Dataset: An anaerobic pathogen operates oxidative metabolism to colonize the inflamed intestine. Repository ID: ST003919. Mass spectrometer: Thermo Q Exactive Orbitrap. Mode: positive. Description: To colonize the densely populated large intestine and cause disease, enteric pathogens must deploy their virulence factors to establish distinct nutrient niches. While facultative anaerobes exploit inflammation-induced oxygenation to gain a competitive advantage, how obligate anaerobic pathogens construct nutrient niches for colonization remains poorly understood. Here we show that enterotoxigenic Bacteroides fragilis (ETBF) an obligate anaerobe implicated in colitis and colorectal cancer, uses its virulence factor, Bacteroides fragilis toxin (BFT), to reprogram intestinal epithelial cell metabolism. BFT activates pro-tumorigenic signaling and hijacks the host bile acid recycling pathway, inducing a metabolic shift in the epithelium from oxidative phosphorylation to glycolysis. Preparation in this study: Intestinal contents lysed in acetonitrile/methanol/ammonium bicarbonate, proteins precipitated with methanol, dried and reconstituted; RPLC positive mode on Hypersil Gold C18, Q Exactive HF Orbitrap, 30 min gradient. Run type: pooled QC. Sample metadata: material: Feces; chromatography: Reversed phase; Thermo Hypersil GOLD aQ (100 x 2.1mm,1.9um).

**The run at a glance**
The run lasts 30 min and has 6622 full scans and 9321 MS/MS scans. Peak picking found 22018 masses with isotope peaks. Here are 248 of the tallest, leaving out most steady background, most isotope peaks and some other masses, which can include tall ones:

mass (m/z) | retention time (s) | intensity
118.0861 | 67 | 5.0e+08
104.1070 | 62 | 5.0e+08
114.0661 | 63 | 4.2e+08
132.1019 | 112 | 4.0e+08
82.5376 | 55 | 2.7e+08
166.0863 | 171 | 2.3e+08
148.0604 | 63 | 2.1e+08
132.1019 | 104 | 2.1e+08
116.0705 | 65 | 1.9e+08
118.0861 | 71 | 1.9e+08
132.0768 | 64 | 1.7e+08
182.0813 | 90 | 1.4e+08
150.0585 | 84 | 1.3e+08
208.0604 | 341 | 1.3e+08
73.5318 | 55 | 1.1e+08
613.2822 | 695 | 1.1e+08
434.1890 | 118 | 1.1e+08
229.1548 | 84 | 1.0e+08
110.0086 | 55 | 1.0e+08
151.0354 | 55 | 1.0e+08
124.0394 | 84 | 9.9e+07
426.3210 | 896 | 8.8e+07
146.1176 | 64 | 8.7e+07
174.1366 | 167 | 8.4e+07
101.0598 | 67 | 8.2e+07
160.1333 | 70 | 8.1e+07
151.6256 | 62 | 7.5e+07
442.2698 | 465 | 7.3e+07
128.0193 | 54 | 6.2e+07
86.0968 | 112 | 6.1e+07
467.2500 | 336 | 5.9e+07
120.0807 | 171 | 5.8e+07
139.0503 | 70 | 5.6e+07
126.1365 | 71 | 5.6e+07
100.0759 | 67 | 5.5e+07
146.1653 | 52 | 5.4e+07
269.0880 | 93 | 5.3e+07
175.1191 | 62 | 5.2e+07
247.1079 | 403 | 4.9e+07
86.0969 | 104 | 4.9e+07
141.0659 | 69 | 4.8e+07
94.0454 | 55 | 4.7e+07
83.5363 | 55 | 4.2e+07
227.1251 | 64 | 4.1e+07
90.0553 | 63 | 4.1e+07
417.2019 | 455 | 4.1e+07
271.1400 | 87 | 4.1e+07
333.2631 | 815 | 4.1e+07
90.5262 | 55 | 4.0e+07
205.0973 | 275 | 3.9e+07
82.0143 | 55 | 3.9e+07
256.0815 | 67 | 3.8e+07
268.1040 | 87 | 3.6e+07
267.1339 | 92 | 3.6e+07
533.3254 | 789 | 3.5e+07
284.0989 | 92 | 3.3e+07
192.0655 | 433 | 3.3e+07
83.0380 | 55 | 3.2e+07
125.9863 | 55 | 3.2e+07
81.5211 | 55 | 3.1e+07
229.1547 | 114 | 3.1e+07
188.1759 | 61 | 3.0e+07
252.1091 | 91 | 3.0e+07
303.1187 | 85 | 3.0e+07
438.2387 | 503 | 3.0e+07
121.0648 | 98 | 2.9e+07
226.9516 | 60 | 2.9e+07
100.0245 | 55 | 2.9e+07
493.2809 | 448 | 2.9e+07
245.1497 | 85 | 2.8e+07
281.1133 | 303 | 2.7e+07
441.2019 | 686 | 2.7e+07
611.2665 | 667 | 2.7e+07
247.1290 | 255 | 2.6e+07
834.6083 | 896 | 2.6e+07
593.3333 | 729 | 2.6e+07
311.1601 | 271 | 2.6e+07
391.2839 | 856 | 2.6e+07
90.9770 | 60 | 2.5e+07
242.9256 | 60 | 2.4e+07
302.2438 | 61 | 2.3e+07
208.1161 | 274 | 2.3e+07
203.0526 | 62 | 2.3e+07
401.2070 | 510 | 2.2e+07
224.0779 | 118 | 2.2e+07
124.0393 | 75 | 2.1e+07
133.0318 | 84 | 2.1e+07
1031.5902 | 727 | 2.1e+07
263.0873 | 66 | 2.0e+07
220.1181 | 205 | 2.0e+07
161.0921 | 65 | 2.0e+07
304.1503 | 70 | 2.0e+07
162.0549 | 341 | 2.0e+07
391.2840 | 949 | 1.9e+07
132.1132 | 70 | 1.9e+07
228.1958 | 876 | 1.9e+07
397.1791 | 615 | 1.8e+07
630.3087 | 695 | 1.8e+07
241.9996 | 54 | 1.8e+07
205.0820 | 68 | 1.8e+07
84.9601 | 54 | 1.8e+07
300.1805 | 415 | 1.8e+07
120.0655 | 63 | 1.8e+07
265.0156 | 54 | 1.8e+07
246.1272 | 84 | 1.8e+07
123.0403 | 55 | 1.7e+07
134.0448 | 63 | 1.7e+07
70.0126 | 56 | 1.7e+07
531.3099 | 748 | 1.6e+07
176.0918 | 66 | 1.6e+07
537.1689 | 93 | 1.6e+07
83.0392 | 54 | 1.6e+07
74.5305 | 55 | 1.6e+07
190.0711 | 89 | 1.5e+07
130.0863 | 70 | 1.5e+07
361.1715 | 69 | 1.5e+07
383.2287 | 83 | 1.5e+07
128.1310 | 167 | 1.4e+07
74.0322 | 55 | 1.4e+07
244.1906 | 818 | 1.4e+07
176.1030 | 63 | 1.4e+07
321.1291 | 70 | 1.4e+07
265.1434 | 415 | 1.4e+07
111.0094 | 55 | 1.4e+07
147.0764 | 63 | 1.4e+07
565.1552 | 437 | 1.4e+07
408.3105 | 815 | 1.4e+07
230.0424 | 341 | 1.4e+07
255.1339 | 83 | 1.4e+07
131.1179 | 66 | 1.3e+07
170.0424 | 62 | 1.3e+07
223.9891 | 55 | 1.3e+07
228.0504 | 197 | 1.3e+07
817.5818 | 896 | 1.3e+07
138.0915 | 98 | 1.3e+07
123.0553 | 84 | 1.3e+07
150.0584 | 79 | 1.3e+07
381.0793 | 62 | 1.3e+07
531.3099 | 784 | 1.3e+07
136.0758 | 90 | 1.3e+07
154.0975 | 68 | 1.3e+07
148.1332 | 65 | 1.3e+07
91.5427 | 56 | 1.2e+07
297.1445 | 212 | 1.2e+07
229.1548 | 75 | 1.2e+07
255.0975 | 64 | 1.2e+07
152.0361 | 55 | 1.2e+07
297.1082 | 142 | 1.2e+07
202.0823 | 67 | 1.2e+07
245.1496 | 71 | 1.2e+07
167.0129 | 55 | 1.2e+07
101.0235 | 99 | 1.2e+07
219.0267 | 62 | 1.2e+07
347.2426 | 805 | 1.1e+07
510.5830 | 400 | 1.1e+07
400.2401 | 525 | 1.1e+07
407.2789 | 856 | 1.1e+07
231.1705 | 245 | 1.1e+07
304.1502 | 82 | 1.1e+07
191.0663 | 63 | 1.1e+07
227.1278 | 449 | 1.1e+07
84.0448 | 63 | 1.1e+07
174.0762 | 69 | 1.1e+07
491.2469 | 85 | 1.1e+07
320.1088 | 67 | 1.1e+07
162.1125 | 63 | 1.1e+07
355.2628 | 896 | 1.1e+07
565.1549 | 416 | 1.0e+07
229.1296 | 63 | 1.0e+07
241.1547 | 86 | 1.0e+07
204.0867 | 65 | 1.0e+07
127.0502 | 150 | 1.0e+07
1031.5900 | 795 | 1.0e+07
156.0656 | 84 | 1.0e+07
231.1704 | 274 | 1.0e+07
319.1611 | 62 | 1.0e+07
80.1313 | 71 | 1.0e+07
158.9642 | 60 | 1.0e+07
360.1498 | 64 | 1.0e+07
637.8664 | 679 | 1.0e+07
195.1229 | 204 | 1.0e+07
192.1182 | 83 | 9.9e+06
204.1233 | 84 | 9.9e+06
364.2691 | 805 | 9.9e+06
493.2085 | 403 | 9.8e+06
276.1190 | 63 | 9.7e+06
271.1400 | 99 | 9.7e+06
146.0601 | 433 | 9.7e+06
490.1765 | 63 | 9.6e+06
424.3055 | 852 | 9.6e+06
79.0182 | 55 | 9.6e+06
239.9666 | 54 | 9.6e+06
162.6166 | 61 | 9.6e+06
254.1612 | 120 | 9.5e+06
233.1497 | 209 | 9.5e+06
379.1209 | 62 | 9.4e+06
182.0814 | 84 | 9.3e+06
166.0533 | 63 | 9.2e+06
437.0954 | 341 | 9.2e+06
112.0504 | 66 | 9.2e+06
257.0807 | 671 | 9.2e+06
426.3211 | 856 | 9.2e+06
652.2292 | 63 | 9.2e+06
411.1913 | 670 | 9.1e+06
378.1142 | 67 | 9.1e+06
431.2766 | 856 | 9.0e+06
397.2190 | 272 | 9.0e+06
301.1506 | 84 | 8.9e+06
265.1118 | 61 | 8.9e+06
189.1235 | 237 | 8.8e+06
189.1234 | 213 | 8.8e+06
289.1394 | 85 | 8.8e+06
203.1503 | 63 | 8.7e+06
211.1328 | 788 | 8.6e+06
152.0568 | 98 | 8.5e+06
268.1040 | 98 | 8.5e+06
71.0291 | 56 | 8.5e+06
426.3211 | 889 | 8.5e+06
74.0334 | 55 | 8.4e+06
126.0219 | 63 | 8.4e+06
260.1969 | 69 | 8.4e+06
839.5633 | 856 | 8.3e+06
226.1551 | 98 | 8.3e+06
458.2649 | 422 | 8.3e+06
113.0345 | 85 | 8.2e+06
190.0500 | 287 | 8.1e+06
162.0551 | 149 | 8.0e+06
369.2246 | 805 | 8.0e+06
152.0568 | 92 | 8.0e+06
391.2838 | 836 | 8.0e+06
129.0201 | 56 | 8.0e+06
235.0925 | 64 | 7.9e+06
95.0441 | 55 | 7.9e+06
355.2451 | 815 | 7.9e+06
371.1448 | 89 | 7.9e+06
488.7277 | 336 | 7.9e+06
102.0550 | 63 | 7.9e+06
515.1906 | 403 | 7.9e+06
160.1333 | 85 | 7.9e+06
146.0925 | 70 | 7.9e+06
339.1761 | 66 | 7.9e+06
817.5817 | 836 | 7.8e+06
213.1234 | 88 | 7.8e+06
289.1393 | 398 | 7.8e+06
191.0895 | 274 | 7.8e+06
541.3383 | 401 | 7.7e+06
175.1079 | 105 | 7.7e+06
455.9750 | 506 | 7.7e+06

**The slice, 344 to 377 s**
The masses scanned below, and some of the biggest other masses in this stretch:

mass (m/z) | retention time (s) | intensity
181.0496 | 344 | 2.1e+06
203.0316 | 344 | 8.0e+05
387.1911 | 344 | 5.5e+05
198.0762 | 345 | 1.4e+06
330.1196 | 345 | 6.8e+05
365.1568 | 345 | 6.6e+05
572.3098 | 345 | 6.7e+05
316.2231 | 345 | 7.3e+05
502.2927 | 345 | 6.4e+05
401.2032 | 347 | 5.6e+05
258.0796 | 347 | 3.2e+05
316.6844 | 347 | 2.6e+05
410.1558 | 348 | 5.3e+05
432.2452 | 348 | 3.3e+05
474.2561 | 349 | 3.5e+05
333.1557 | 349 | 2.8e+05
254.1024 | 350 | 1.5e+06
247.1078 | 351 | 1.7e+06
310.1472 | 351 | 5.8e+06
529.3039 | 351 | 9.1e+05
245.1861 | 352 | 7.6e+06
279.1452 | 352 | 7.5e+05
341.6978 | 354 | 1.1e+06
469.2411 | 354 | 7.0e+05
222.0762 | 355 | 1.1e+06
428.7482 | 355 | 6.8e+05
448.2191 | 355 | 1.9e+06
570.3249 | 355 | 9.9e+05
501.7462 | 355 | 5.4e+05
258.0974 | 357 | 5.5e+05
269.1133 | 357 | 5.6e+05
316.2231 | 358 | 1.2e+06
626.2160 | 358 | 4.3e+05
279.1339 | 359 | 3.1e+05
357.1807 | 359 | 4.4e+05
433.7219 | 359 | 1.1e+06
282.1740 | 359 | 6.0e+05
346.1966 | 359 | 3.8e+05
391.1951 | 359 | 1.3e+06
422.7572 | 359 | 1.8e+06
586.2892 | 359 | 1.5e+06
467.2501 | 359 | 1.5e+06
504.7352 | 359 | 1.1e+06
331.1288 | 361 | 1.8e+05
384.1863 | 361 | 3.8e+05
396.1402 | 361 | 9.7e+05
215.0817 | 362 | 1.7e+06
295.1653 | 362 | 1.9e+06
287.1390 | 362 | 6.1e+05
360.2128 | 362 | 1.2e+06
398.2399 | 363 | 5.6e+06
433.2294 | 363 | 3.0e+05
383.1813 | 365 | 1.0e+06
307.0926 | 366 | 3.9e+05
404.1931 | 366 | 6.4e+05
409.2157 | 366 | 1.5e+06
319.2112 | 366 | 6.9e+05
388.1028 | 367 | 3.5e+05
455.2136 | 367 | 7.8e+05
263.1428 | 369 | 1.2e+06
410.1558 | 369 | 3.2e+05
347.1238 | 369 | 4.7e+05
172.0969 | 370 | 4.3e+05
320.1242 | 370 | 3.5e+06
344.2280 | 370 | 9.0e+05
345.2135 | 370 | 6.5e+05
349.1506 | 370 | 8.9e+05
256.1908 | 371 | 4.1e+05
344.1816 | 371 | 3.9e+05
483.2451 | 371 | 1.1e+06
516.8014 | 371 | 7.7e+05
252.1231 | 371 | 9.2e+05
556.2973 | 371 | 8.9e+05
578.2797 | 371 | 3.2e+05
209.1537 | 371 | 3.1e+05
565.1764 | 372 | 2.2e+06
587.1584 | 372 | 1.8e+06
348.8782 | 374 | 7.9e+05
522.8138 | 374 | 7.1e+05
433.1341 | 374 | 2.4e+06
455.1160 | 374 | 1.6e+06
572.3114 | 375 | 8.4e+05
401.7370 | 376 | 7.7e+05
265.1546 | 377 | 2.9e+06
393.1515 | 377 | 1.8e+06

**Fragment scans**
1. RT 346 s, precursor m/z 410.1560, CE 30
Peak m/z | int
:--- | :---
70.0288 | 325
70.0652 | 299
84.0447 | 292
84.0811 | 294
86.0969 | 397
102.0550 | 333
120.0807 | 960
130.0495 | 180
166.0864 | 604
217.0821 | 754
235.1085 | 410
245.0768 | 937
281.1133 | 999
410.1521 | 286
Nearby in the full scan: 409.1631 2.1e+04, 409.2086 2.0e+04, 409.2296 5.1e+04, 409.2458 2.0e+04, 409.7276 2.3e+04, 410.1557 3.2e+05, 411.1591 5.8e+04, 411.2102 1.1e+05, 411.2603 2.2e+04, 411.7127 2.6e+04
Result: [M+H]+ of C18H23N3O8; a weak lead is Asp-Glu-Phe, NC(CC(=O)O)C(=O)NC(CCC(=O)O)C(=O)NC(Cc1ccccc1)C(=O)O or something close to it.
Assigned peaks: m/z 70.0288 C3H4NO+; m/z 70.0652 C4H8N+; m/z 84.0447 C4H6NO+; m/z 84.0811 C5H10N+; m/z 86.0969 C5H12N+; m/z 102.0550 C4H8NO2+; m/z 120.0807 C8H10N+; m/z 130.0495 C5H8NO3+; m/z 166.0864 C9H12NO2+; m/z 217.0821 C8H13N2O5+; m/z 235.1085 C12H15N2O3+; m/z 245.0768 C9H13N2O6+; m/z 281.1133 C13H17N2O5+; m/z 410.1521 C18H24N3O8+ (precursor)
Candidates for C18H23N3O8 [M+H]+, with the chance of each: Asp-Glu-Phe, NC(CC(=O)O)C(=O)NC(CCC(=O)O)C(=O)NC(Cc1ccccc1)C(=O)O 0.28; Glu-Asp-Phe, NC(CCC(=O)O)C(=O)NC(CC(=O)O)C(=O)NC(Cc1ccccc1)C(=O)O 0.12; not listed 0.60

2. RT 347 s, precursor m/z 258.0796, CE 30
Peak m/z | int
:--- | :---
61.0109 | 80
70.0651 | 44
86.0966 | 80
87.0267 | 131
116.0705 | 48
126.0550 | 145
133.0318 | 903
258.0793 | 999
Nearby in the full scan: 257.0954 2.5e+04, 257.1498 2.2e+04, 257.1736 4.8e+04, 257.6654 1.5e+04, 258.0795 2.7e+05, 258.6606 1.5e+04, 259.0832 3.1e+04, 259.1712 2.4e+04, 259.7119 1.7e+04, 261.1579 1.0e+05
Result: Tentative formulas, best first: C11H16NO4S+ 0.79. If C11H16NO4S+: assigned ions: 133.0318 C5H9O2S+, 126.0550 C6H8NO2+, 116.0705 C5H10NO2+, 87.0267 C4H7S+, 86.0966 C5H12N+, 70.0651 C4H8N+, 61.0109 C2H5S+.

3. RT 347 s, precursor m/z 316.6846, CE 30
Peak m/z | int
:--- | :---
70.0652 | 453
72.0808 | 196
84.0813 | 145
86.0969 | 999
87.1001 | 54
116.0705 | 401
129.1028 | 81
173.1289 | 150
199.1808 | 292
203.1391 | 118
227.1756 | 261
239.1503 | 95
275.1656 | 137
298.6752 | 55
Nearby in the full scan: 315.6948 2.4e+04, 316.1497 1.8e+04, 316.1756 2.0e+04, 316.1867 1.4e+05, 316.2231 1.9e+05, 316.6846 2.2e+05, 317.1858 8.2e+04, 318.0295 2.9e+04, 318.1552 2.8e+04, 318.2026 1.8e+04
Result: Small ions: 116.0705 C5H10NO2+, 86.0969 C5H12N+, 84.0813 C5H10N+, 72.0808 C4H10N+, 70.0652 C4H8N+. Often a marker: 86.0969 (leucine or isoleucine immonium), 70.0652 (proline immonium); isomers are possible. The spectrum may be mixed.

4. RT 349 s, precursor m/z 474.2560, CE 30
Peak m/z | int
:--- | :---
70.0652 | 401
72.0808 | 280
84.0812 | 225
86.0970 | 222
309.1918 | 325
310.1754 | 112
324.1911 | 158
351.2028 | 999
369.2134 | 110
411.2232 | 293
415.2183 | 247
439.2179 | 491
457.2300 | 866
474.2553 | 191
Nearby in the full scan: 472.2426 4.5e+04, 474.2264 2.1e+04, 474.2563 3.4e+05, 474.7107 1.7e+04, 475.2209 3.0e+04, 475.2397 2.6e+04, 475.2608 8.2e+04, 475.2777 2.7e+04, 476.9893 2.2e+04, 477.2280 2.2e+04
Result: Tentative composition C20H36N5O8+.
Assigned peaks: m/z 70.0652 C4H8N+; m/z 72.0808 C4H10N+; m/z 84.0812 C5H10N+; m/z 86.0970 C5H12N+; m/z 310.1754 C15H24N3O4+; m/z 324.1911 C16H26N3O4+; m/z 369.2134 C17H29N4O5+; m/z 411.2232 C19H31N4O6+ (loss of CH5NO2); m/z 415.2183 C18H31N4O7+ (loss of C2H5NO); m/z 439.2179 C20H31N4O7+ (loss of H2O + NH3); m/z 457.2300 C20H33N4O8+ (loss of NH3); m/z 474.2553 C20H36N5O8+ (precursor)

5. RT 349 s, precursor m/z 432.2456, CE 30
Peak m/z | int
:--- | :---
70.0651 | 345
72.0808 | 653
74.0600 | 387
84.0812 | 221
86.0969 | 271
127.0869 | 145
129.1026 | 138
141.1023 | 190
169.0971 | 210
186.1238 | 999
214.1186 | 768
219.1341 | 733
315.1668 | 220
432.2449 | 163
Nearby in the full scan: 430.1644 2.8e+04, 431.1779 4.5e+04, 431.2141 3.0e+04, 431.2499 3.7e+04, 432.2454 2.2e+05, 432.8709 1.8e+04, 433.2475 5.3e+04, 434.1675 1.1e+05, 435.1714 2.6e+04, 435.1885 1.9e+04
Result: Likely formula C18H33N5O7 ([M+H]+, ion C18H34N5O7+).
Assigned peaks: m/z 70.0651 C4H8N+; m/z 72.0808 C4H10N+; m/z 74.0600 C3H8NO+; m/z 84.0812 C5H10N+; m/z 86.0969 C5H12N+; m/z 127.0869 C6H11N2O+; m/z 129.1026 C6H13N2O+; m/z 141.1023 C7H13N2O+; m/z 169.0971 C8H13N2O2+; m/z 186.1238 C8H16N3O2+; m/z 214.1186 C9H16N3O3+; m/z 219.1341 C9H19N2O4+; m/z 315.1668 C13H23N4O5+; m/z 432.2449 C18H34N5O7+ (precursor)
Candidates for C18H33N5O7 [M+H]+, with the chance of each: CC(C)CC(NC(=O)C(NC(=O)C(N)CC(N)=O)C(C)C)C(=O)NC(CO)C(=O)O (in silico) 0.12; not listed 0.88

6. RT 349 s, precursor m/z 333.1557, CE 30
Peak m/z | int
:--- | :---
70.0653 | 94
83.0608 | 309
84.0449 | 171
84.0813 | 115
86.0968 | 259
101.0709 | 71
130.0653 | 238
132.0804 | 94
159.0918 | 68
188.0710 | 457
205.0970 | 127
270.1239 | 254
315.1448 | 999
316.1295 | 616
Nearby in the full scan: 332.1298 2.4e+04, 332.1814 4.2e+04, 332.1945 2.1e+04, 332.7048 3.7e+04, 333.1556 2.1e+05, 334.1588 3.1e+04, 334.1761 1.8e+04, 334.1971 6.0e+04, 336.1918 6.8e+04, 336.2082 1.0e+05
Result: [M+H]+ of C16H20N4O4; a weak lead is Glutaminyl-tryptophan, NC(=O)CCC(N)C(=O)NC(Cc1c[nH]c2ccccc12)C(=O)O or something close to it. Likely class: Carboxylic acids and derivatives.
Assigned peaks: m/z 70.0653 C4H8N+; m/z 83.0608 C4H7N2+; m/z 84.0449 C4H6NO+; m/z 84.0813 C5H10N+; m/z 86.0968 C5H12N+; m/z 101.0709 C4H9N2O+; m/z 130.0653 C9H8N+; m/z 132.0804 C9H10N+; m/z 159.0918 C10H11N2+; m/z 188.0710 C11H10NO2+; m/z 205.0970 C11H13N2O2+; m/z 270.1239 C15H16N3O2+ (loss of CH5NO2); m/z 315.1448 C16H19N4O3+ (loss of H2O); m/z 316.1295 C16H18N3O4+ (loss of NH3)

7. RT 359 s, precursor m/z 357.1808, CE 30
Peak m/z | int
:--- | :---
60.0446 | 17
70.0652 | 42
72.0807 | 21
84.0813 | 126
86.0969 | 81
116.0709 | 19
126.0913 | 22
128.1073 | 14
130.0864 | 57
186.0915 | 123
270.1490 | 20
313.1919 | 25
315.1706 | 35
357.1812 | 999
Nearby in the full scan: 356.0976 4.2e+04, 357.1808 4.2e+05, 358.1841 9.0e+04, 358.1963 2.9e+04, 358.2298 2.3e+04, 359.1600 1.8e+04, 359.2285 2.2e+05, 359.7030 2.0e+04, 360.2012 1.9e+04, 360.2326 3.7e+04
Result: Ion formula C20H25N2O4+; adduct and structure open.
Assigned peaks: m/z 60.0446 C2H6NO+; m/z 70.0652 C4H8N+; m/z 72.0807 C4H10N+; m/z 84.0813 C5H10N+; m/z 86.0969 C5H12N+; m/z 116.0709 C5H10NO2+; m/z 126.0913 C7H12NO+; m/z 128.1073 C7H14NO+; m/z 130.0864 C6H12NO2+; m/z 186.0915 C12H12NO+; m/z 270.1490 C17H20NO2+ (loss of C3H5NO2); m/z 313.1919 C19H25N2O2+ (loss of CO2); m/z 315.1706 C18H23N2O3+ (loss of C2H2O); m/z 357.1812 C20H25N2O4+ (precursor)

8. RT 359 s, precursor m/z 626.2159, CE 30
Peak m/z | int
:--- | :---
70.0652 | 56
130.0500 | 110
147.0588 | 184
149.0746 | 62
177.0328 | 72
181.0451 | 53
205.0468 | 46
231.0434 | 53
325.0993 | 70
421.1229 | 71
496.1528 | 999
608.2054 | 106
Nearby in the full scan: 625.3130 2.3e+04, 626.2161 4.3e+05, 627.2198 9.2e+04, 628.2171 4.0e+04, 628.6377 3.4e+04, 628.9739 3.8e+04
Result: Level 4: C29H34F3N3O7S | [M+H]+.
Assigned peaks: m/z 70.0652 C4H8N+; m/z 130.0500 C5H8NO3+; m/z 147.0588 C5H11N2OS+; m/z 149.0746 C5H13N2OS+; m/z 608.2054 C29H33F3N3O6S+ (loss of H2O)

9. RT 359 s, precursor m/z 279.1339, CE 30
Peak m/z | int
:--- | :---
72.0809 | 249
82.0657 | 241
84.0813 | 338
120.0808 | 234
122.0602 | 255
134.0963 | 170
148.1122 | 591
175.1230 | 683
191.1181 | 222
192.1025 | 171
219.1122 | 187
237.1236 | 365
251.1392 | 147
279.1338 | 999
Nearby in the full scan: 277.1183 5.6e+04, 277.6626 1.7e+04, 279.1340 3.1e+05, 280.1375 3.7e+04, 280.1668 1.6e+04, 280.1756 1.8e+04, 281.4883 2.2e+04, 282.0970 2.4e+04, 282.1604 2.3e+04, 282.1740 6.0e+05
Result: Tentative composition C14H19N2O4+.
Assigned peaks: m/z 72.0809 C4H10N+; m/z 82.0657 C5H8N+; m/z 84.0813 C5H10N+; m/z 120.0808 C8H10N+; m/z 122.0602 C7H8NO+; m/z 134.0963 C9H12N+; m/z 148.1122 C10H14N+; m/z 175.1230 C11H15N2+; m/z 191.1181 C11H15N2O+ (loss of C3H4O3); m/z 192.1025 C11H14NO2+ (loss of C3H5NO2); m/z 219.1122 C12H15N2O2+ (loss of C2H4O2); m/z 237.1236 C12H17N2O3+ (loss of C2H2O); m/z 251.1392 C13H19N2O3+ (loss of CO); m/z 279.1338 C14H19N2O4+ (precursor)

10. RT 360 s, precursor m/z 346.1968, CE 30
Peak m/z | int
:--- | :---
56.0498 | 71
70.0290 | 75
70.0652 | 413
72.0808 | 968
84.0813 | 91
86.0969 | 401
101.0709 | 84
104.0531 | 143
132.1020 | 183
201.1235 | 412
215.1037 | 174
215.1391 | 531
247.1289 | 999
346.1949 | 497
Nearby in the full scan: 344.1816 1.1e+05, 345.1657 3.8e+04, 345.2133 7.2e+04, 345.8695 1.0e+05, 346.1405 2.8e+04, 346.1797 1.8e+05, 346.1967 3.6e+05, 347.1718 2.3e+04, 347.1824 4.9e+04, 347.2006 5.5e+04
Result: Likely formula C15H27N3O6 ([M+H]+, ion C15H28N3O6+).
Assigned peaks: m/z 56.0498 C3H6N+; m/z 70.0290 C3H4NO+; m/z 70.0652 C4H8N+; m/z 72.0808 C4H10N+; m/z 84.0813 C5H10N+; m/z 86.0969 C5H12N+; m/z 101.0709 C4H9N2O+; m/z 132.1020 C6H14NO2+; m/z 201.1235 C9H17N2O3+; m/z 215.1037 C9H15N2O4+; m/z 215.1391 C10H19N2O3+; m/z 247.1289 C10H19N2O5+ (loss of C5H9NO); m/z 346.1949 C15H28N3O6+ (precursor)
Candidates for C15H27N3O6 [M+H]+, with the chance of each: Val-Asp-Ile, CCC(C)C(NC(=O)C(CC(=O)O)NC(=O)C(N)C(C)C)C(=O)O 0.07; Val-Asp-Leu, CC(C)CC(NC(=O)C(CC(=O)O)NC(=O)C(N)C(C)C)C(=O)O 0.06; not listed 0.87

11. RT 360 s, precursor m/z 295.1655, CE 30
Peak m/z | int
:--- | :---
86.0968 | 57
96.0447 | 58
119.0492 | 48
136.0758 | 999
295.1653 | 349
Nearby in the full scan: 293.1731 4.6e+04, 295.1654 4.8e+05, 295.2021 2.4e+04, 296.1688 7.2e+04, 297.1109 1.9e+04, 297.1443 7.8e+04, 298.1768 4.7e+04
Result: Level 2: H-Tyr-Leu-OH | C15H22N2O4 | [M+H]+ | c1(O)ccc(CC(N)C(=O)NC(CC(C)C)C(=O)O)cc1 Alternative with the same formula: H-Tyr-Ile-OH (CCC(C)C(NC(=O)C(N)Cc1ccc(O)cc1)C(=O)O). (Carboxylic acids and derivatives).
Assigned peaks: m/z 86.0968 C5H12N+; m/z 119.0492 C8H7O+; m/z 136.0758 C8H10NO+; m/z 295.1653 C15H23N2O4+ (precursor)

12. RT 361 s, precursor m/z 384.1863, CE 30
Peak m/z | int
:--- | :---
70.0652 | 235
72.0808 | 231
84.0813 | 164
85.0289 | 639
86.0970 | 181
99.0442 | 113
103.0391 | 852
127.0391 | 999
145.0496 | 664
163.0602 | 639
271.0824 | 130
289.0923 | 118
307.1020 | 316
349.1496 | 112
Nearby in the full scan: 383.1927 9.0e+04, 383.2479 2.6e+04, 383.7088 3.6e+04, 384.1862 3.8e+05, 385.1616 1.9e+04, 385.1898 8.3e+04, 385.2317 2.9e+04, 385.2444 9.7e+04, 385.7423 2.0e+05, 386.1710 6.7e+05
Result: Ion formula C15H30NO10+; adduct and structure open. Likely class: Saccharolipids.
Assigned peaks: m/z 85.0289 C4H5O2+; m/z 99.0442 C5H7O2+; m/z 103.0391 C4H7O3+; m/z 127.0391 C6H7O3+; m/z 145.0496 C6H9O4+; m/z 163.0602 C6H11O5+; m/z 271.0824 C12H15O7+; m/z 289.0923 C12H17O8+; m/z 307.1020 C12H19O9+; m/z 349.1496 C15H25O9+ (loss of H2O + NH3)

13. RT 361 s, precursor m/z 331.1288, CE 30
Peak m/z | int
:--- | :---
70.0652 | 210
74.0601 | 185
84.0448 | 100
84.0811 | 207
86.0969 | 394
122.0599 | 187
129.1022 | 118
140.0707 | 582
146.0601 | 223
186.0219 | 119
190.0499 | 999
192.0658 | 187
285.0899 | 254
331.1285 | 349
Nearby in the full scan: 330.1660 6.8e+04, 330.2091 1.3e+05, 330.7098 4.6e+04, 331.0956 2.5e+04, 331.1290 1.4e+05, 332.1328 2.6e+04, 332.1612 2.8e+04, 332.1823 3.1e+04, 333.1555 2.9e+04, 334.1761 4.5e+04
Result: Ion C17H19N2O5+; neutral C17H18N2O5, RDBE 10; structure open.
Assigned peaks: m/z 70.0652 C4H8N+; m/z 74.0601 C3H8NO+; m/z 84.0448 C4H6NO+; m/z 84.0811 C5H10N+; m/z 86.0969 C5H12N+; m/z 122.0599 C7H8NO+; m/z 129.1022 C6H13N2O+; m/z 140.0707 C7H10NO2+; m/z 146.0601 C9H8NO+; m/z 190.0499 C10H8NO3+; m/z 192.0658 C10H10NO3+; m/z 331.1285 C17H19N2O5+ (precursor)

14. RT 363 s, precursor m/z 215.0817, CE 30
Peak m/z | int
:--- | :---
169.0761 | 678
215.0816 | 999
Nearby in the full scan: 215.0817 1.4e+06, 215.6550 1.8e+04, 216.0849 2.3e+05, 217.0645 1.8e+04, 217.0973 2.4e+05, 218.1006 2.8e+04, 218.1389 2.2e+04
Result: Likely formula C12H10N2O2 ([M+H]+, ion C12H11N2O2+).
Assigned peaks: m/z 169.0761 C11H9N2+ (loss of CH2O2); m/z 215.0816 C12H11N2O2+ (precursor)
Candidates for C12H10N2O2 [M+H]+, with the chance of each: 4,9-dihydro-3H-pyrido[3,4-b]indole-3-carboxylic acid, O=C(O)C1Cc2c([nH]c3ccccc23)C=N1 0.16; 2,3-dihydro-1H-perimidine-2-carboxylic acid, O=C(O)C1Nc2cccc3cccc(c23)N1 0.03; O=C(O)C1=C2N=c3ccccc3=C2CCN1 (in silico) 0.03; not listed 0.78

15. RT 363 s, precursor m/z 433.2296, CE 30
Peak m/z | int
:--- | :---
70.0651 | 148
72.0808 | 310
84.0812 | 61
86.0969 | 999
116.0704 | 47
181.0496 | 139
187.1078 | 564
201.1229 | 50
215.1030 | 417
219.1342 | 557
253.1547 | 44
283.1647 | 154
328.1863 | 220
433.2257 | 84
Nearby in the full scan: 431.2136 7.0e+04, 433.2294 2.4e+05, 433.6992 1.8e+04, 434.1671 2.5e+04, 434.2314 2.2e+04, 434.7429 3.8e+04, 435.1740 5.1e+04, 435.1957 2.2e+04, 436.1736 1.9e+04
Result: Likely formula C18H32N4O8 ([M+H]+, ion C18H33N4O8+). Likely class: Polypeptides.
Assigned peaks: m/z 70.0651 C4H8N+; m/z 72.0808 C4H10N+; m/z 84.0812 C5H10N+; m/z 86.0969 C5H12N+; m/z 116.0704 C5H10NO2+; m/z 181.0496 C9H9O4+; m/z 187.1078 C8H15N2O3+; m/z 201.1229 C9H17N2O3+; m/z 215.1030 C9H15N2O4+; m/z 219.1342 C9H19N2O4+; m/z 253.1547 C13H21N2O3+; m/z 283.1647 C14H23N2O4+; m/z 328.1863 C15H26N3O5+; m/z 433.2257 C18H33N4O8+ (precursor)
Candidates for C18H32N4O8 [M+H]+, with the chance of each: CCC(C)C(NC(=O)C(NC(=O)C(N)CC(=O)O)C(C)C)C(=O)NC(CO)C(=O)O (in silico) 0.06; CC(C)CC(NC(=O)C(NC(=O)C(N)CC(=O)O)C(C)C)C(=O)NC(CO)C(=O)O (in silico) 0.04; not listed 0.90

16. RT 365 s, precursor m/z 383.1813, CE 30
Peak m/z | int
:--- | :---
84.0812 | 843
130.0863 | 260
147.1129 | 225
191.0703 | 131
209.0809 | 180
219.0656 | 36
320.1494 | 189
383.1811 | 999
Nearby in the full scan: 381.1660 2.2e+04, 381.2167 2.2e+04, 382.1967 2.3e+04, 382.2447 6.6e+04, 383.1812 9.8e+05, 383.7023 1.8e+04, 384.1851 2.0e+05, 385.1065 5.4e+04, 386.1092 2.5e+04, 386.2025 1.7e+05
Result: Likely formula C18H26N2O7 ([M+H]+, ion C18H27N2O7+). Likely class: Carboxylic acids and derivatives.
Assigned peaks: m/z 84.0812 C5H10N+; m/z 130.0863 C6H12NO2+; m/z 147.1129 C6H15N2O2+; m/z 191.0703 C11H11O3+; m/z 209.0809 C11H13O4+; m/z 219.0656 C12H11O4+; m/z 320.1494 C17H22NO5+ (loss of CH5NO2); m/z 383.1811 C18H27N2O7+ (precursor)

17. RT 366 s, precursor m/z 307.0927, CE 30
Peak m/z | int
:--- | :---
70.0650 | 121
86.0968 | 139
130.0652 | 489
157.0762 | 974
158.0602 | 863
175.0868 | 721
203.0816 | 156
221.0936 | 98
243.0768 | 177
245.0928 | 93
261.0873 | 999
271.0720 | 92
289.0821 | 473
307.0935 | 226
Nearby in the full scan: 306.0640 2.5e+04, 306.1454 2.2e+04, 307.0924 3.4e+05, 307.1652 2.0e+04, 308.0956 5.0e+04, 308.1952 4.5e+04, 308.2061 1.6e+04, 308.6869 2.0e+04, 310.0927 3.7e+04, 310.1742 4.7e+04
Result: Likely formula C14H14N2O6 ([M+H]+, ion C14H15N2O6+).
Assigned peaks: m/z 70.0650 C4H8N+; m/z 130.0652 C9H8N+; m/z 157.0762 C10H9N2+; m/z 158.0602 C10H8NO+; m/z 175.0868 C10H11N2O+; m/z 203.0816 C11H11N2O2+; m/z 243.0768 C13H11N2O3+ (loss of CH2O2 + H2O); m/z 245.0928 C13H13N2O3+ (loss of CH2O3); m/z 261.0873 C13H13N2O4+ (loss of CH2O2); m/z 271.0720 C14H11N2O4+ (loss of 2 H2O); m/z 289.0821 C14H13N2O5+ (loss of H2O); m/z 307.0935 C14H15N2O6+ (precursor)

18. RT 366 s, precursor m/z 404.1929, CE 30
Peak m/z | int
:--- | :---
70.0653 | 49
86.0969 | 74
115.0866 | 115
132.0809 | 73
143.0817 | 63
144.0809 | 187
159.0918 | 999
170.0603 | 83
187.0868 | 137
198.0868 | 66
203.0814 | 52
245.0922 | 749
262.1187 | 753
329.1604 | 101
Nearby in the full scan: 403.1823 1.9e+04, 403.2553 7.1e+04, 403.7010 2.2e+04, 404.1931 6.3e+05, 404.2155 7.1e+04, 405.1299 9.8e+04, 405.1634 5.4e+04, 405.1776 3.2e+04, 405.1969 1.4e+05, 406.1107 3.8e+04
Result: Likely formula C19H25N5O5 ([M+H]+, ion C19H26N5O5+). Likely class: Polypeptides.
Assigned peaks: m/z 70.0653 C4H8N+; m/z 86.0969 C5H12N+; m/z 115.0866 C5H11N2O+; m/z 132.0809 C9H10N+; m/z 143.0817 C6H11N2O2+; m/z 144.0809 C10H10N+; m/z 159.0918 C10H11N2+; m/z 170.0603 C11H8NO+; m/z 187.0868 C11H11N2O+; m/z 198.0868 C8H12N3O3+; m/z 203.0814 C11H11N2O2+; m/z 245.0922 C13H13N2O3+; m/z 262.1187 C13H16N3O3+; m/z 329.1604 C17H21N4O3+ (loss of C2H5NO2)
Candidates for C19H25N5O5 [M+H]+, with the chance of each: CC(N)C(=O)NC(C)C(=O)NC(Cc1c[nH]c2ccccc12)C(=O)NCC(=O)O (in silico) 0.22; not listed 0.78

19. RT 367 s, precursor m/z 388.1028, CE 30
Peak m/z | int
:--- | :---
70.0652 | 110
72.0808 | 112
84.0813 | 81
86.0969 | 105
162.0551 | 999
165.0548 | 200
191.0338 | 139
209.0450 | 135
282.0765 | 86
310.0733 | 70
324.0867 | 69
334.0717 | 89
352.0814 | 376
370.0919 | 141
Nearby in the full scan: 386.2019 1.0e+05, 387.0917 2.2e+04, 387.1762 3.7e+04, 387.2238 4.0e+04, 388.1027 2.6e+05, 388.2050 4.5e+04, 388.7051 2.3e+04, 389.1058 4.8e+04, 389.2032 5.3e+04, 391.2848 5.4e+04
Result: Likely formula C19H17NO8 ([M+H]+, ion C19H18NO8+).
Assigned peaks: m/z 70.0652 C4H8N+; m/z 72.0808 C4H10N+; m/z 84.0813 C5H10N+; m/z 162.0551 C9H8NO2+; m/z 165.0548 C9H9O3+; m/z 191.0338 C10H7O4+; m/z 209.0450 C10H9O5+; m/z 282.0765 C16H12NO4+; m/z 324.0867 C18H14NO5+ (loss of CH2O2 + H2O); m/z 334.0717 C19H12NO5+ (loss of 3 H2O); m/z 352.0814 C19H14NO6+ (loss of 2 H2O); m/z 370.0919 C19H16NO7+ (loss of H2O)

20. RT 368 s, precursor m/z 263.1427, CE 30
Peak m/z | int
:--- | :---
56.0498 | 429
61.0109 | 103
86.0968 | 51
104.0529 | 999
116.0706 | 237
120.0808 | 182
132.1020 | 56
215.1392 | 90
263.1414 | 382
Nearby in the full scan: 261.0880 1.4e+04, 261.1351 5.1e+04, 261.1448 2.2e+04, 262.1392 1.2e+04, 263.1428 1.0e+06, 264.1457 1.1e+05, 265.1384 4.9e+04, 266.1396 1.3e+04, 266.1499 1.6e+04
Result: Likely formula C11H22N2O3S ([M+H]+, ion C11H23N2O3S+). Likely class: Carboxylic acids and derivatives.
Assigned peaks: m/z 56.0498 C3H6N+; m/z 61.0109 C2H5S+; m/z 86.0968 C5H12N+; m/z 104.0529 C4H10NS+; m/z 116.0706 C5H10NO2+; m/z 120.0808 C8H10N+; m/z 132.1020 C6H14NO2+; m/z 215.1392 C10H19N2O3+ (loss of CH4S); m/z 263.1414 C11H23N2O3S+ (precursor)

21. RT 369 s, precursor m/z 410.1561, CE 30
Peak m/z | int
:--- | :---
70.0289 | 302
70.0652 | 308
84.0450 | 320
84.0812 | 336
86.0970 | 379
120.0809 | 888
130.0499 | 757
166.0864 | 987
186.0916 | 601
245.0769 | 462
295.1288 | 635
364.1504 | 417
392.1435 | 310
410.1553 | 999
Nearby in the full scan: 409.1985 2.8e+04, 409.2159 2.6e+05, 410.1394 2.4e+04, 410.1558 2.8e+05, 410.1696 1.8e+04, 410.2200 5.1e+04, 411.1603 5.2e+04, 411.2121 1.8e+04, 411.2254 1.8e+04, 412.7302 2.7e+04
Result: Likely formula C18H23N3O8 ([M+H]+, ion C18H24N3O8+).
Assigned peaks: m/z 70.0289 C3H4NO+; m/z 70.0652 C4H8N+; m/z 84.0450 C4H6NO+; m/z 84.0812 C5H10N+; m/z 86.0970 C5H12N+; m/z 120.0809 C8H10N+; m/z 130.0499 C5H8NO3+; m/z 166.0864 C9H12NO2+; m/z 186.0916 C12H12NO+; m/z 245.0769 C9H13N2O6+; m/z 295.1288 C14H19N2O5+; m/z 364.1504 C17H22N3O6+ (loss of CH2O2); m/z 410.1553 C18H24N3O8+ (precursor)
Candidates for C18H23N3O8 [M+H]+, with the chance of each: NC(CC(=O)O)C(=O)NC(CCC(=O)NC(Cc1ccccc1)C(=O)O)C(=O)O (in silico) 0.12; Asp-Glu-Phe, NC(CC(=O)O)C(=O)NC(CCC(=O)O)C(=O)NC(Cc1ccccc1)C(=O)O 0.04; not listed 0.84

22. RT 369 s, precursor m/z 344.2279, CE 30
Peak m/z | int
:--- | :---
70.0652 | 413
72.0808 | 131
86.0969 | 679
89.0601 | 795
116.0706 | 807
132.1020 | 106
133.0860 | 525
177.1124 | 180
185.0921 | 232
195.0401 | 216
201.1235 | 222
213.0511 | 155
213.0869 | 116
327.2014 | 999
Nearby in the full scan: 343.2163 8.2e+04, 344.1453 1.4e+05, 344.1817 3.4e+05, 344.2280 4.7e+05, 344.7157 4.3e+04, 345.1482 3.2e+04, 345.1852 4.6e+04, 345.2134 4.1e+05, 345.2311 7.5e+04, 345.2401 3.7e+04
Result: Ion formula C14H34NO8+; adduct and structure open. Likely class: Organooxygen compounds.
Assigned peaks: m/z 89.0601 C4H9O2+; m/z 133.0860 C6H13O3+; m/z 177.1124 C8H17O4+; m/z 327.2014 C14H31O8+ (loss of NH3)

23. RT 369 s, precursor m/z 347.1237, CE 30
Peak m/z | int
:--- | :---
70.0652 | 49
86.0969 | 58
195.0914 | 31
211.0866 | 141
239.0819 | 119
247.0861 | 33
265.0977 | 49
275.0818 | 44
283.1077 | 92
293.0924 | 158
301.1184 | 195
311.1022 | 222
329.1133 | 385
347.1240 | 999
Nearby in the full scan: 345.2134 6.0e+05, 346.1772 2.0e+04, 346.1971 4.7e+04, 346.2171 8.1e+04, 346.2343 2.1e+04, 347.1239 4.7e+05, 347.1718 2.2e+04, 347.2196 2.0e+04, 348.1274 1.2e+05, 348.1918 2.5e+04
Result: Likely formula C17H18N2O6 ([M+H]+, ion C17H19N2O6+). Likely class: Harmala alkaloids.
Assigned peaks: m/z 70.0652 C4H8N+; m/z 86.0969 C5H12N+; m/z 195.0914 C13H11N2+; m/z 211.0866 C13H11N2O+; m/z 239.0819 C14H11N2O2+; m/z 247.0861 C16H11N2O+; m/z 265.0977 C16H13N2O2+; m/z 275.0818 C17H11N2O2+; m/z 283.1077 C16H15N2O3+ (loss of CH2O2 + H2O); m/z 293.0924 C17H13N2O3+ (loss of 3 H2O); m/z 301.1184 C16H17N2O4+ (loss of CH2O2); m/z 311.1022 C17H15N2O4+ (loss of 2 H2O); m/z 329.1133 C17H17N2O5+ (loss of H2O); m/z 347.1240 C17H19N2O6+ (precursor)
Candidates for C17H18N2O6 [M+H]+, with the chance of each: O=C(O)c1cc2c([nH]c3ccccc32)c(C(O)CC(O)C(O)CO)n1 (in silico) 0.13; O=C(O)C(O)CC(O)C(O)C(O)c1nccc2c1[nH]c1ccccc12 (in silico) 0.04; not listed 0.83

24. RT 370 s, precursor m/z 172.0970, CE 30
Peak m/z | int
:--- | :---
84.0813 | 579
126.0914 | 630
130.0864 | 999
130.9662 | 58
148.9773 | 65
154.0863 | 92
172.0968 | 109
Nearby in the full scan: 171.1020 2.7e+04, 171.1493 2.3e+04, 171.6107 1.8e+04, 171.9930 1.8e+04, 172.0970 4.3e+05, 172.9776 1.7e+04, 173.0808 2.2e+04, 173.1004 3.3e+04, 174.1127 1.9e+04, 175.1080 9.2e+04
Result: Likely formula C8H13NO3 ([M+H]+, ion C8H14NO3+). Likely class: Carboxylic acids and derivatives.
Assigned peaks: m/z 84.0813 C5H10N+ (loss of C3H4O3); m/z 126.0914 C7H12NO+ (loss of CH2O2); m/z 130.0864 C6H12NO2+ (loss of C2H2O); m/z 154.0863 C8H12NO2+ (loss of H2O); m/z 172.0968 C8H14NO3+ (precursor)

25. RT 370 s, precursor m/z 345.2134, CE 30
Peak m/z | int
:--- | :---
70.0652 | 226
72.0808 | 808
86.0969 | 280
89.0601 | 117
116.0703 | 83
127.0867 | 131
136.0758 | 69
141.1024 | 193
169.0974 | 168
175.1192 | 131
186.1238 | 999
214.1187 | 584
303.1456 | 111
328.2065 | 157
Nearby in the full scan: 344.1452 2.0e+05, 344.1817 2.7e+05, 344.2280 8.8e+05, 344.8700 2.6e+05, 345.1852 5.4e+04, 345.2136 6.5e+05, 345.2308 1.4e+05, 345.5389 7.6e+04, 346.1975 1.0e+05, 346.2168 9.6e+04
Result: Likely formula C15H28N4O5 ([M+H]+, ion C15H29N4O5+).
Assigned peaks: m/z 70.0652 C4H8N+; m/z 72.0808 C4H10N+; m/z 86.0969 C5H12N+; m/z 89.0601 C4H9O2+; m/z 116.0703 C5H10NO2+; m/z 127.0867 C6H11N2O+; m/z 136.0758 C8H10NO+; m/z 141.1024 C7H13N2O+; m/z 169.0974 C8H13N2O2+; m/z 175.1192 C6H15N4O2+; m/z 186.1238 C8H16N3O2+; m/z 214.1187 C9H16N3O3+
Candidates for C15H28N4O5 [M+H]+, with the chance of each: Asn-Val-Ile, CCC(C)C(NC(=O)C(NC(=O)C(N)CC(N)=O)C(C)C)C(=O)O 0.11; Asn-Val-Leu, CC(C)CC(NC(=O)C(NC(=O)C(N)CC(N)=O)C(C)C)C(=O)O 0.05; not listed 0.84

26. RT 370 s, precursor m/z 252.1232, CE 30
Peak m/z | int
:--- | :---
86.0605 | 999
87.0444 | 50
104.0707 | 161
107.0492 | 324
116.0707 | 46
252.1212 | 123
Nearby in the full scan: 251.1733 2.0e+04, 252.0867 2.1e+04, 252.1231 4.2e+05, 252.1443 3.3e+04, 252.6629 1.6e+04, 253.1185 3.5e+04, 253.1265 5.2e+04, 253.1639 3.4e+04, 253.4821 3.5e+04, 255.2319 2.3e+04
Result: Likely formula C13H17NO4 ([M+H]+, ion C13H18NO4+). Likely class: Carboxylic acids and derivatives.
Assigned peaks: m/z 86.0605 C4H8NO+; m/z 87.0444 C4H7O2+; m/z 104.0707 C4H10NO2+; m/z 107.0492 C7H7O+; m/z 116.0707 C5H10NO2+; m/z 252.1212 C13H18NO4+ (precursor)
Candidates for C13H17NO4 [M+H]+, with the chance of each: O=C(O)CCCNC(=O)CCc1ccc(O)cc1 (in silico) 0.21; not listed 0.79

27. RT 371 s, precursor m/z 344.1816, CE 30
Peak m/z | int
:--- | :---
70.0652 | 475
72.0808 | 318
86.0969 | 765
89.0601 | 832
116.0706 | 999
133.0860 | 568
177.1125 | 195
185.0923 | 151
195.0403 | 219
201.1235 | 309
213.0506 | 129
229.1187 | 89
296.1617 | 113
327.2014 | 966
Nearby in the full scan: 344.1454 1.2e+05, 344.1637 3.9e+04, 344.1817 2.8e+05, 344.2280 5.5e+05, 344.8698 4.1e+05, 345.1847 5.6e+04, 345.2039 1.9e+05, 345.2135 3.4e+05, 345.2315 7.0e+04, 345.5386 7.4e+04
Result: Likely formula C15H25N3O6 ([M+H]+, ion C15H26N3O6+).
Assigned peaks: m/z 70.0652 C4H8N+; m/z 72.0808 C4H10N+; m/z 86.0969 C5H12N+; m/z 89.0601 C4H9O2+; m/z 116.0706 C5H10NO2+; m/z 133.0860 C6H13O3+; m/z 177.1125 C8H17O4+; m/z 185.0923 C8H13N2O3+; m/z 201.1235 C9H17N2O3+; m/z 213.0506 C8H9N2O5+; m/z 229.1187 C10H17N2O4+

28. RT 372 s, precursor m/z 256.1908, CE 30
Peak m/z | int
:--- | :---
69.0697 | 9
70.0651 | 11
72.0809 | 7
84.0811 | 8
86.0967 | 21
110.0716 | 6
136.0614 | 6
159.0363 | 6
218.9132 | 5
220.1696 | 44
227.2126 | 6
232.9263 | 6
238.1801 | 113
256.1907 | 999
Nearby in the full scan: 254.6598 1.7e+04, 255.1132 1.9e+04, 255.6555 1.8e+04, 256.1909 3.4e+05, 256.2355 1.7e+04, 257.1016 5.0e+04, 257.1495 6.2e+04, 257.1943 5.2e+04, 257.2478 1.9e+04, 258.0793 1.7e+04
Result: Likely formula C14H25NO3 ([M+H]+, ion C14H26NO3+).
Assigned peaks: m/z 69.0697 C5H9+; m/z 70.0651 C4H8N+; m/z 72.0809 C4H10N+; m/z 84.0811 C5H10N+; m/z 86.0967 C5H12N+; m/z 220.1696 C14H22NO+ (loss of 2 H2O); m/z 238.1801 C14H24NO2+ (loss of H2O); m/z 256.1907 C14H26NO3+ (precursor)

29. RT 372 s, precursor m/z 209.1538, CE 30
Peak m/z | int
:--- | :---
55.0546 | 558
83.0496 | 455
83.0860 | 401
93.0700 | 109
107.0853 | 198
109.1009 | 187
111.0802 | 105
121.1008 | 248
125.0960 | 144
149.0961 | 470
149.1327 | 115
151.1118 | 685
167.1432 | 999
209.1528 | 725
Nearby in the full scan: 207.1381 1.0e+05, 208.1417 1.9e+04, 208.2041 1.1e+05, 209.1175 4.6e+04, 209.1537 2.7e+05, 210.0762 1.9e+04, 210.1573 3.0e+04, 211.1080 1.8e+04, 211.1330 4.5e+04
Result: Ion formula C13H21O2+; adduct and structure open.
Assigned peaks: m/z 55.0546 C4H7+; m/z 83.0496 C5H7O+; m/z 83.0860 C6H11+; m/z 93.0700 C7H9+; m/z 107.0853 C8H11+; m/z 109.1009 C8H13+; m/z 111.0802 C7H11O+ (loss of C6H10O); m/z 121.1008 C9H13+ (loss of C4H8O2); m/z 125.0960 C8H13O+ (loss of C5H8O); m/z 149.0961 C10H13O+ (loss of C3H8O); m/z 149.1327 C11H17+ (loss of C2H4O2); m/z 151.1118 C10H15O+ (loss of C3H6O); m/z 167.1432 C11H19O+ (loss of C2H2O); m/z 209.1528 C13H21O2+ (precursor)

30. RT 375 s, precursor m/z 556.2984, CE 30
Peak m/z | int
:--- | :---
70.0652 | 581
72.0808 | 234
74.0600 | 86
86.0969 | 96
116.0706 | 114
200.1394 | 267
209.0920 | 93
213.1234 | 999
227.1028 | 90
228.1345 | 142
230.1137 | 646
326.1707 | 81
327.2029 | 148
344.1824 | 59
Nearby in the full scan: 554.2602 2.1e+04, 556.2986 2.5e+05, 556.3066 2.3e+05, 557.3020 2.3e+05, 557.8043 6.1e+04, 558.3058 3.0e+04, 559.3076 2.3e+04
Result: Small ions: 116.0706 C5H10NO2+, 86.0969 C5H12N+, 74.0600 C3H8NO+, 72.0808 C4H10N+, 70.0652 C4H8N+. Often a marker: 70.0652 (proline immonium); isomers are possible.

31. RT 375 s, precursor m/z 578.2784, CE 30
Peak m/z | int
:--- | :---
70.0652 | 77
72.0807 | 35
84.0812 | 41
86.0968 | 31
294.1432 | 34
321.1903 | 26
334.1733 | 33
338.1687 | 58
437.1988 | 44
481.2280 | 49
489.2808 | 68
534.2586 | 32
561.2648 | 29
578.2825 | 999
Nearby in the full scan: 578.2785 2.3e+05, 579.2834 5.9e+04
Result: Likely formula C25H41N5O9 ([M+Na]+, ion C25H41N5NaO9+).
Assigned peaks: m/z 70.0652 C4H8N+; m/z 72.0807 C4H10N+; m/z 84.0812 C5H10N+; m/z 86.0968 C5H12N+; m/z 294.1432 C12H21N3NaO4+; m/z 338.1687 C14H25N3NaO5+; m/z 481.2280 C20H34N4NaO8+ (loss of C5H7NO); m/z 489.2808 C23H41N2O9+ (loss of C2N3Na); m/z 578.2825 C25H41N5NaO9+ (precursor)

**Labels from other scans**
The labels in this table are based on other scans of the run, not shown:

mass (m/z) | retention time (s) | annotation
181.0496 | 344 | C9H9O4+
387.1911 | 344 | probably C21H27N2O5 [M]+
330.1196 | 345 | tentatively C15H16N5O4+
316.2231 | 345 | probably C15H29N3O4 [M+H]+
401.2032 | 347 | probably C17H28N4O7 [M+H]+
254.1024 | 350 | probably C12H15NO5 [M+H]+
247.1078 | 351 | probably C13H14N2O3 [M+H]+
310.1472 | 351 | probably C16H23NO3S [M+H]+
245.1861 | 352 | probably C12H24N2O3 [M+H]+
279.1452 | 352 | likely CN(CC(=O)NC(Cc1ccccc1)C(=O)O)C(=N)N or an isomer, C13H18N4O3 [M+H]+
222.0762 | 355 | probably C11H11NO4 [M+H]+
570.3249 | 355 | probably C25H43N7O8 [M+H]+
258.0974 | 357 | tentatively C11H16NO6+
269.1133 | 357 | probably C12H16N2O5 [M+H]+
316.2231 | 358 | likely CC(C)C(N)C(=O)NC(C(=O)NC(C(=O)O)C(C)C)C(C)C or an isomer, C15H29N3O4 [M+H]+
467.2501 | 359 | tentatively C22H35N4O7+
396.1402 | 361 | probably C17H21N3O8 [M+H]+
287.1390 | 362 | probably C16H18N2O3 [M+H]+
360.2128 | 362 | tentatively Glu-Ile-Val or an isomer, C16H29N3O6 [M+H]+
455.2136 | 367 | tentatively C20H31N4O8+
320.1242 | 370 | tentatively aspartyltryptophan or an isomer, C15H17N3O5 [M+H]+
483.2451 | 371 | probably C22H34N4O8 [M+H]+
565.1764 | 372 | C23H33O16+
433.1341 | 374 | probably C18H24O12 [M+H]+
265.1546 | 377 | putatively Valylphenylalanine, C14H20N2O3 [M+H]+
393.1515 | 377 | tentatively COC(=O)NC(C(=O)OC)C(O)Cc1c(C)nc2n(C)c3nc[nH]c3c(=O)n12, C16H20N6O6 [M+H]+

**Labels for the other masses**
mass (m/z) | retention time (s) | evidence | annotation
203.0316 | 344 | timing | probably [M+Na]+ of the molecule that gives 181.0496 (C9H8O4)
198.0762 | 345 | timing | probably [M+NH4]+ of the molecule that gives 181.0496 (C9H8O4)
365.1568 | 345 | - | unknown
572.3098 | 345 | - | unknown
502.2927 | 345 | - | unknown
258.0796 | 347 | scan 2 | unknown
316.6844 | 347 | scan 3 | unknown
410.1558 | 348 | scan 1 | tentatively Asp-Glu-Phe or an isomer, C18H23N3O8 [M+H]+
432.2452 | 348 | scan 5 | probably C18H33N5O7 [M+H]+
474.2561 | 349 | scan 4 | tentatively C20H36N5O8+
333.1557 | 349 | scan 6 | tentatively Glutaminyl-tryptophan or an isomer, C16H20N4O4 [M+H]+
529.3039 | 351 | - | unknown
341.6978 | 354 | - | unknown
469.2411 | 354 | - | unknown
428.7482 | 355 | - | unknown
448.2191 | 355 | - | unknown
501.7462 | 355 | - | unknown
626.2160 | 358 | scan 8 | probably C29H34F3N3O7S [M+H]+
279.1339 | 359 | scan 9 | tentatively C14H19N2O4+
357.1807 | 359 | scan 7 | C20H25N2O4+
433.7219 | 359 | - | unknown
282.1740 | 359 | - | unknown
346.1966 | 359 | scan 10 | probably C15H27N3O6 [M+H]+
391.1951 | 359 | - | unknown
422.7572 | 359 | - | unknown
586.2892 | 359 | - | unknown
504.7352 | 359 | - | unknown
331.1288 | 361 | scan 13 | C17H19N2O5+
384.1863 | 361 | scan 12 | C15H30NO10+
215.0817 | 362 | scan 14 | probably C12H10N2O2 [M+H]+
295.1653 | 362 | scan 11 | putatively H-Tyr-Leu-OH or an isomer, C15H22N2O4 [M+H]+
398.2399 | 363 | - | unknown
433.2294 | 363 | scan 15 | probably C18H32N4O8 [M+H]+
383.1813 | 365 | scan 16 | probably C18H26N2O7 [M+H]+
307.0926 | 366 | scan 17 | probably C14H14N2O6 [M+H]+
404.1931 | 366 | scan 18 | probably C19H25N5O5 [M+H]+
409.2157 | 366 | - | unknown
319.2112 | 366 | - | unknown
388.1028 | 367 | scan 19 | probably C19H17NO8 [M+H]+
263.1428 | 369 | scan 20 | probably C11H22N2O3S [M+H]+
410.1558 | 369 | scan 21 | probably C18H23N3O8 [M+H]+
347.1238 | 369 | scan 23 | probably C17H18N2O6 [M+H]+
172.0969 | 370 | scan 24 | probably C8H13NO3 [M+H]+
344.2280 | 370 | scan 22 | C14H34NO8+
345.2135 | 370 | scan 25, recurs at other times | probably C15H28N4O5 [M+H]+ (perhaps background, or a peak's tail)
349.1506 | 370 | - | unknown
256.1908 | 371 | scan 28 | probably C14H25NO3 [M+H]+
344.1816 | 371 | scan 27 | probably C15H25N3O6 [M+H]+
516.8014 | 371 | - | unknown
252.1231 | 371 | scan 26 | probably C13H17NO4 [M+H]+
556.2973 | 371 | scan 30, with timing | probably [M+H]+ of the molecule that gives 578.2797 (C25H41N5O9)
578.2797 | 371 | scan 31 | probably C25H41N5O9 [M+Na]+
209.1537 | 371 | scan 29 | C13H21O2+
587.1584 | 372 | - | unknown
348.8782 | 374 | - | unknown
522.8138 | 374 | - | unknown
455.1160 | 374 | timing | probably [M+Na]+ of the molecule that gives 433.1341 (C18H24O12)
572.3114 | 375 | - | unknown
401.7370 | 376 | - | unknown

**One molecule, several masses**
- At 344 s, 3 masses probably come from one molecule, C9H8O4: 181.0496 [M+H]+, 203.0316 [M+Na]+ and 198.0762 [M+NH4]+.
- At 371 s, 2 masses probably come from one molecule, C25H41N5O9: 578.2797 [M+Na]+ and 556.2973 [M+H]+.
- At 374 s, 2 masses probably come from one molecule, C18H24O12: 433.1341 [M+H]+ and 455.1160 [M+Na]+.